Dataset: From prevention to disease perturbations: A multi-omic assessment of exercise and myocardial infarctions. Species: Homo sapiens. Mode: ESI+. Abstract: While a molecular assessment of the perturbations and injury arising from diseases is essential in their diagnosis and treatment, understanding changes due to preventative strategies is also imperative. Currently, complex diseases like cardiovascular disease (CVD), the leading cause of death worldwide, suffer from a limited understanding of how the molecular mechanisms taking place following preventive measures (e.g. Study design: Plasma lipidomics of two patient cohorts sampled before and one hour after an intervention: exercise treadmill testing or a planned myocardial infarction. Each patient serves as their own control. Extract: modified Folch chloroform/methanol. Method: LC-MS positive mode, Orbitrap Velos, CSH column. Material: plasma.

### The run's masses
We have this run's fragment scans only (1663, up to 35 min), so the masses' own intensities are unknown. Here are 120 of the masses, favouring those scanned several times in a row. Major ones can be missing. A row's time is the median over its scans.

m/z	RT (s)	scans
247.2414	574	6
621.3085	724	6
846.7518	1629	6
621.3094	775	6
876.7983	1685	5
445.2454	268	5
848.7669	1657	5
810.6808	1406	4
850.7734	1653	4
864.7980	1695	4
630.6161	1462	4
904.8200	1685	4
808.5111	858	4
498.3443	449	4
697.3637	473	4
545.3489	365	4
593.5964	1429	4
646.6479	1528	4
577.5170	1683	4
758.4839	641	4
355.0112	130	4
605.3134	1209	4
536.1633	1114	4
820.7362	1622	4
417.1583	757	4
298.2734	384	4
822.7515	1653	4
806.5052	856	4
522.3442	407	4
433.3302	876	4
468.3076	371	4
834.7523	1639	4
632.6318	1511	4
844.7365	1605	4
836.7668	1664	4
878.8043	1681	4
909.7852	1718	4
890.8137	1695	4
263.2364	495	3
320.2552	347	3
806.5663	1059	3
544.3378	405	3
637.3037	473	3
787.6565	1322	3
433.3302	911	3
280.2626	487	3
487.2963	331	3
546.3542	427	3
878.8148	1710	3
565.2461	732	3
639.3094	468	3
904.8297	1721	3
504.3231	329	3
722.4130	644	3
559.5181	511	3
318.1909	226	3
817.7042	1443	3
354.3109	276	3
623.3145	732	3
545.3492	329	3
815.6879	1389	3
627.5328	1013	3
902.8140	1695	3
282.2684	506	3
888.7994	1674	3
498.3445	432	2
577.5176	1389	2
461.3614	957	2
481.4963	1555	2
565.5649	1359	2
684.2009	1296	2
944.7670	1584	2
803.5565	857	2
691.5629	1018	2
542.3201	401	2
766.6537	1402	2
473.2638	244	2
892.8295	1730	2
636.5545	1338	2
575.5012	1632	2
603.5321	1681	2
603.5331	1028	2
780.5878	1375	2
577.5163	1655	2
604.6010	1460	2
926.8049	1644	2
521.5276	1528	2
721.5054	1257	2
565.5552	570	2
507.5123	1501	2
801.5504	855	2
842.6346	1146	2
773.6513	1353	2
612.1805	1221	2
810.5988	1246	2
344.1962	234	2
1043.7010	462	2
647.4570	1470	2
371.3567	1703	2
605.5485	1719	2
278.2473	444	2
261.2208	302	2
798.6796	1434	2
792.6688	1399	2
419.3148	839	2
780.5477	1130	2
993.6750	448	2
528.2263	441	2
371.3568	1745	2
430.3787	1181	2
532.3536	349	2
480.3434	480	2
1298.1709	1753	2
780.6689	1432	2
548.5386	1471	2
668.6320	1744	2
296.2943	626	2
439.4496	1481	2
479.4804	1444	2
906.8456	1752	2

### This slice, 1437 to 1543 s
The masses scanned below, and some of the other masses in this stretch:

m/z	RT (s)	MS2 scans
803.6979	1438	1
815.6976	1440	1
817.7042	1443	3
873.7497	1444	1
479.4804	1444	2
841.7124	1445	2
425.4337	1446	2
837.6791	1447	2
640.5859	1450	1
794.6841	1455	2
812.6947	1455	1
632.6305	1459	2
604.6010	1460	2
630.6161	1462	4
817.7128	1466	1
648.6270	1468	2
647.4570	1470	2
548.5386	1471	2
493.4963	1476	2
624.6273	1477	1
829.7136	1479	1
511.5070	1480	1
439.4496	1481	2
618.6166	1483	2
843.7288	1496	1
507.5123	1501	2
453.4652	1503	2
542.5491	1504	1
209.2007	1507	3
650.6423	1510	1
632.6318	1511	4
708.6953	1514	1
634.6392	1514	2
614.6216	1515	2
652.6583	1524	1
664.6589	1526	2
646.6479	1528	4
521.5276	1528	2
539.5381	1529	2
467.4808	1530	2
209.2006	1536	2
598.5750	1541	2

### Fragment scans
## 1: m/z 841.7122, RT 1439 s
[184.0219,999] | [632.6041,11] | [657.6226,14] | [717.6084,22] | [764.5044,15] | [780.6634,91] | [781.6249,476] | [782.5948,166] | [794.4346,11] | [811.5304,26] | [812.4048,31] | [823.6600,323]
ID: Composition C49H98N2O6P+; not identified further. This scan alone may not settle the call. Some main peaks are unassigned, so the spectrum may be mixed.

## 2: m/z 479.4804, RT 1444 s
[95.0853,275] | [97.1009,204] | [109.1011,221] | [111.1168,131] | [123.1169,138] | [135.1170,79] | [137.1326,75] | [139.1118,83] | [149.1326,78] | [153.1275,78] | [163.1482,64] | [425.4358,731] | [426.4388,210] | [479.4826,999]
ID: Ion formula probably C32H63O2+. Estimated probability 0.58.

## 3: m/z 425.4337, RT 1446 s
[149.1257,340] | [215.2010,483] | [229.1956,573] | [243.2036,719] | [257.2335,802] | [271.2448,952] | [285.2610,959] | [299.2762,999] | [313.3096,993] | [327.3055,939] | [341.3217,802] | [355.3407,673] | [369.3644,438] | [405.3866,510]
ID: Assigned product ions: 313.3096 C20H41O2+, 215.2010 C13H27O2+. Ion formula probably C28H57O2+. Some main peaks are unassigned, so the spectrum may be mixed.

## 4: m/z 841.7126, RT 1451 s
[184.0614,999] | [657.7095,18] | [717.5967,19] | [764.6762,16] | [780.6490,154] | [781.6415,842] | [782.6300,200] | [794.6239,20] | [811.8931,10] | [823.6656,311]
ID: Ion formula probably C49H98N2O6P+. This scan alone may not settle the call.

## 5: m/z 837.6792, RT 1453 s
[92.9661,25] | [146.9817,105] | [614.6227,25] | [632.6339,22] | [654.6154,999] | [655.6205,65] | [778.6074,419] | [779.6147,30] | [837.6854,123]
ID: Probably SM 42:1;O2, C47H95N2O6P, as [M+Na]+. Estimated probability 0.82.

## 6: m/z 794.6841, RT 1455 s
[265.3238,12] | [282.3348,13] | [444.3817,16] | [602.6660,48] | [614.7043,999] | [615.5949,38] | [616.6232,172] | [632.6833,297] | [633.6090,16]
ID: Composition C48H92NO7+; not identified further. This scan alone may not settle the call. Some main peaks are unassigned, so the spectrum may be mixed.

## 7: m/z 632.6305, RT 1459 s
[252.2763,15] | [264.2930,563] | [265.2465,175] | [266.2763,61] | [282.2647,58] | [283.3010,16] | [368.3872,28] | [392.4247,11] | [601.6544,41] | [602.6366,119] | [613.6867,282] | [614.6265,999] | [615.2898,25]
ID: Likely inorganic or metal-containing ion. Estimated probability 0.80.

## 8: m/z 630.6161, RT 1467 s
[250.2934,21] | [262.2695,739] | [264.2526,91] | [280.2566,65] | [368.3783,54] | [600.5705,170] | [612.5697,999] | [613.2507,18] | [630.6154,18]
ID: Composition C42H80NO2+; not identified further. This scan alone may not settle the call. Some main peaks are unassigned, so the spectrum may be mixed.

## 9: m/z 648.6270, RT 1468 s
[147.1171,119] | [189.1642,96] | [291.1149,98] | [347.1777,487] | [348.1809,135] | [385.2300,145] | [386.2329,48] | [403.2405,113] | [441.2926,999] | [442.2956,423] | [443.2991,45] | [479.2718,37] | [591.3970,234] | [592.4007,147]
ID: Composition C42H82NO3+; not identified further. This scan alone may not settle the call.

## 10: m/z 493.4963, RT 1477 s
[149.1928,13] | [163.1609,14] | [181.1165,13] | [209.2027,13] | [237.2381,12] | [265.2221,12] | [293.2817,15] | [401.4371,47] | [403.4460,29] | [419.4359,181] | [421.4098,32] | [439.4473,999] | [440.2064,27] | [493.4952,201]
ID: Ion formula probably C33H65O2+. This scan alone may not settle the call.

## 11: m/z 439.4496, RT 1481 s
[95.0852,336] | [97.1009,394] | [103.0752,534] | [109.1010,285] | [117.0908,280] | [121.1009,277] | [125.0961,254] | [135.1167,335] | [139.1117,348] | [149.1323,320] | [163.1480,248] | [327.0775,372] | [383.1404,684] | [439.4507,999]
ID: Likely formula C29H58O2 ([M+H]+, ion C29H59O2+). Estimated probability 0.95. Class: Fatty Acyls.
Possible structures for C29H58O2 [M+H]+ (probability): 24% Methyl octacosanoate, CCCCCCCCCCCCCCCCCCCCCCCCCCCC(=O)OC; 4% ethyl heptacosanoate, CCCCCCCCCCCCCCCCCCCCCCCCCCC(=O)OCC; 4% pentyl tetracosanoate, CCCCCCCCCCCCCCCCCCCCCCCC(=O)OCCCCC; 68% something else

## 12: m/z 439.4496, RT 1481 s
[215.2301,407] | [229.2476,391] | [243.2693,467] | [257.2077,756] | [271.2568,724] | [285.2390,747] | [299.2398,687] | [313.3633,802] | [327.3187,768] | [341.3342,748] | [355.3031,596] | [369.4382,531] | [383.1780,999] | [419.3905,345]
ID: Composition C29H59O2+; not identified further. This scan alone may not settle the call. Some main peaks are unassigned, so the spectrum may be mixed.

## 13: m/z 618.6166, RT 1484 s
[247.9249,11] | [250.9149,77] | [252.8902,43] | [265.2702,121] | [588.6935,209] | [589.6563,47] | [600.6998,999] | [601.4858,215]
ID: Composition C41H80NO2+; not identified further. This scan alone may not settle the call. Some main peaks are unassigned, so the spectrum may be mixed.

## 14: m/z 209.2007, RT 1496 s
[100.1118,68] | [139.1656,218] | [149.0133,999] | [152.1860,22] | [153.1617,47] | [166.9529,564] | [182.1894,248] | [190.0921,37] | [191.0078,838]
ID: Composition C13H25N2+; not identified further. This scan alone may not settle the call. Some main peaks are unassigned, so the spectrum may be mixed.

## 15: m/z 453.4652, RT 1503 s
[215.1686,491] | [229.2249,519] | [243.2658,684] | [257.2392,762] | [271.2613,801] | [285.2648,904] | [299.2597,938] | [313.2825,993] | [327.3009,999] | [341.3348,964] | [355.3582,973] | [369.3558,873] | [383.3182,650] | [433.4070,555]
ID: Ion formula probably C30H61O2+. Some main peaks are unassigned, so the spectrum may be mixed.

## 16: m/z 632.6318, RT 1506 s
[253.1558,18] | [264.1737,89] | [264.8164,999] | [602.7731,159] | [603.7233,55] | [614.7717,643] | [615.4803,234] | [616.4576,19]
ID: Composition C42H82NO2+; not identified further. This scan alone may not settle the call. Some main peaks are unassigned, so the spectrum may be mixed.

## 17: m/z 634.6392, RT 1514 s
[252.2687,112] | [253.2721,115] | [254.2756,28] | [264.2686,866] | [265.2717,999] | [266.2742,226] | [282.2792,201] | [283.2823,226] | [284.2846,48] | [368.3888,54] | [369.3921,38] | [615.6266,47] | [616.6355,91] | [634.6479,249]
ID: Composition C42H82NO2+; not identified further. What was isolated is the M+2 isotope of that ion.

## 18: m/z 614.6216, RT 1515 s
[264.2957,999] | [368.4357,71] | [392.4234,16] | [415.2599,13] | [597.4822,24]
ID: Composition C42H80NO+; not identified further. This scan alone may not settle the call. Some main peaks are unassigned, so the spectrum may be mixed.

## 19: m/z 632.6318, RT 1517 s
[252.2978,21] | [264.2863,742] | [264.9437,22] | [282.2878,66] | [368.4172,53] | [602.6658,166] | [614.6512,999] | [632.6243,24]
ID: Composition C42H82NO2+; not identified further. This ion alone may not settle the call. Some main peaks are unassigned, so the spectrum may be mixed.

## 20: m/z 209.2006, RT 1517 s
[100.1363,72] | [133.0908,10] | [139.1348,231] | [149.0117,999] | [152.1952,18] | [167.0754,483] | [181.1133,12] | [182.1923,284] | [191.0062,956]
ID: Composition C13H25N2+; not identified further. This scan alone may not settle the call. Some main peaks are unassigned, so the spectrum may be mixed.

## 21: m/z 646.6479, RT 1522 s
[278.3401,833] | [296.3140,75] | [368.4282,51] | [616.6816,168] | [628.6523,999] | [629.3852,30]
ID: Composition C43H84NO2+; not identified further. This scan alone may not settle the call. Some main peaks are unassigned, so the spectrum may be mixed.

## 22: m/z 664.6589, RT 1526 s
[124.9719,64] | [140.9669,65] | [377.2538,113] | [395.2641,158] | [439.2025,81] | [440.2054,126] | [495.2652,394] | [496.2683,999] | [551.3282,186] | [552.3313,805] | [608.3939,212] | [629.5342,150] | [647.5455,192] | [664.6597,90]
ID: Ion formula probably C43H86NO3+. Some main peaks are unassigned, so the spectrum may be mixed.

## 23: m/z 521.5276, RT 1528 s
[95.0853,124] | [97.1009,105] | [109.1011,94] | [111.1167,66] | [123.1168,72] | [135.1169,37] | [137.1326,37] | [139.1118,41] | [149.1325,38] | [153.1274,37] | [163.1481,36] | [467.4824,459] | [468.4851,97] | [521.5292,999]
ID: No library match. Tentative formulas, best first: C35H69O2+ 0.89. Low-mass fragments fit 123.1168 C9H15+, 111.1167 C8H15+, 109.1011 C8H13+, 97.1009 C7H13+, 95.0853 C7H11+.

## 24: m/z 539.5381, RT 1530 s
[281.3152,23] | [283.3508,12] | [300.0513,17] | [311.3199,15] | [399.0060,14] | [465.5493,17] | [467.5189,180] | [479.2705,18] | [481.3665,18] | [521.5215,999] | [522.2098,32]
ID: Ion formula probably C35H71O3+.

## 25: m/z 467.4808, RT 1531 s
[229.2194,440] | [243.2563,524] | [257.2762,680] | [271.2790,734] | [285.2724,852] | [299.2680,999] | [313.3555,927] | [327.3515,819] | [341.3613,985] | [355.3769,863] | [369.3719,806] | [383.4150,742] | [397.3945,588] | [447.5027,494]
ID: Ion formula probably C31H63O2+. This scan alone may not settle the call. Some main peaks are unassigned, so the spectrum may be mixed.

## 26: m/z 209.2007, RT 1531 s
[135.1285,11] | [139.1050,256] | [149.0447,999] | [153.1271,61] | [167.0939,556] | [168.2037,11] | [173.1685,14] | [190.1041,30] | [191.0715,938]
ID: Composition C13H25N2+; not identified further. This scan alone may not settle the call. Some main peaks are unassigned, so the spectrum may be mixed.

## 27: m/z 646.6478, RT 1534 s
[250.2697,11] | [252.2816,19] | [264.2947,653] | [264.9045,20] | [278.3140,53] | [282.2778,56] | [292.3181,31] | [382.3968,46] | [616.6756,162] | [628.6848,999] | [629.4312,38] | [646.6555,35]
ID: Composition C43H84NO2+; not identified further. This scan alone may not settle the call. Some main peaks are unassigned, so the spectrum may be mixed.

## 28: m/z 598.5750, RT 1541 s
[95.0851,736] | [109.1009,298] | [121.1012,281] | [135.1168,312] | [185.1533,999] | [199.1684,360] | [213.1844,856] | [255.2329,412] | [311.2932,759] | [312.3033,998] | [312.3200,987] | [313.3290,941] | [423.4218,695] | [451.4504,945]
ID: Likely formula C37H72O4 ([M+NH4]+, ion C37H76NO4+). Estimated probability 0.76.

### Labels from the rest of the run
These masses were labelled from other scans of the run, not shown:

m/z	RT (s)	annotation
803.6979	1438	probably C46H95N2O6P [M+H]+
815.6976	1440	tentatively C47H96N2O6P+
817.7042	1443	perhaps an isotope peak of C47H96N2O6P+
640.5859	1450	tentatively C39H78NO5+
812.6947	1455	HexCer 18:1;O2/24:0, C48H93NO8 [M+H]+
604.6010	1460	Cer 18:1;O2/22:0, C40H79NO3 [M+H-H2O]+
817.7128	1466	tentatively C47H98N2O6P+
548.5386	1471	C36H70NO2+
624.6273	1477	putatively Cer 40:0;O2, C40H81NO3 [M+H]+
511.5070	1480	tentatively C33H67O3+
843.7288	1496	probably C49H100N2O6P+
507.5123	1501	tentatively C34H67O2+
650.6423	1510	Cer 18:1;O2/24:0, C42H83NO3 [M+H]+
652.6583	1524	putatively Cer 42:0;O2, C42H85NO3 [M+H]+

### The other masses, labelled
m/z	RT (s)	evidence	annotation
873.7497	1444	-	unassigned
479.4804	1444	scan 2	tentatively C32H63O2+
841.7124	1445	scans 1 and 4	probably C49H98N2O6P+ (the spectrum may be mixed)
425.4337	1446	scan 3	tentatively C28H57O2+ (the spectrum may be mixed)
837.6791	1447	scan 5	likely SM 42:1;O2, C47H95N2O6P [M+Na]+
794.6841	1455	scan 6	probably C48H92NO7+ (the spectrum may be mixed)
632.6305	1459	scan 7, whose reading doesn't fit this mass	unassigned
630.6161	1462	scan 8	probably C42H80NO2+ (the spectrum may be mixed)
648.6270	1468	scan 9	probably C42H82NO3+
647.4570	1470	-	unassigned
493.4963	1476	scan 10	tentatively C33H65O2+
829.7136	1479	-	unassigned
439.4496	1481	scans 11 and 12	probably C29H58O2 [M+H]+
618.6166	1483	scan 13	probably C41H80NO2+ (the spectrum may be mixed)
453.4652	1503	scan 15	tentatively C30H61O2+ (the spectrum may be mixed)
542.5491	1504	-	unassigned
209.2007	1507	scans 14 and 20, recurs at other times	probably C13H25N2+ (the spectrum may be mixed) (perhaps background, or a peak's tail)
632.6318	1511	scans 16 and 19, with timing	probably [M+H-H2O]+ of the molecule that gives 650.6423 (Cer 18:1;O2/24:0)
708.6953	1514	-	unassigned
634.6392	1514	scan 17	perhaps an isotope peak of C42H82NO2+
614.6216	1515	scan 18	probably C42H80NO+ (the spectrum may be mixed)
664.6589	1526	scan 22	tentatively C43H86NO3+ (the spectrum may be mixed)
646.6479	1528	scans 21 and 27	probably C43H84NO2+ (the spectrum may be mixed)
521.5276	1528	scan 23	unassigned
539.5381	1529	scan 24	tentatively C35H71O3+
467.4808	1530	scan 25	tentatively C31H63O2+ (the spectrum may be mixed)
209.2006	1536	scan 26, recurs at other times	probably C13H25N2+ (the spectrum may be mixed) (perhaps background, or a peak's tail)
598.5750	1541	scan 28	probably C37H72O4 [M+NH4]+

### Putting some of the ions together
- At 1510 s, 2 masses probably come from one molecule, Cer 18:1;O2/24:0 (C42H83NO3): 650.6423 [M+H]+ and 632.6318 [M+H-H2O]+.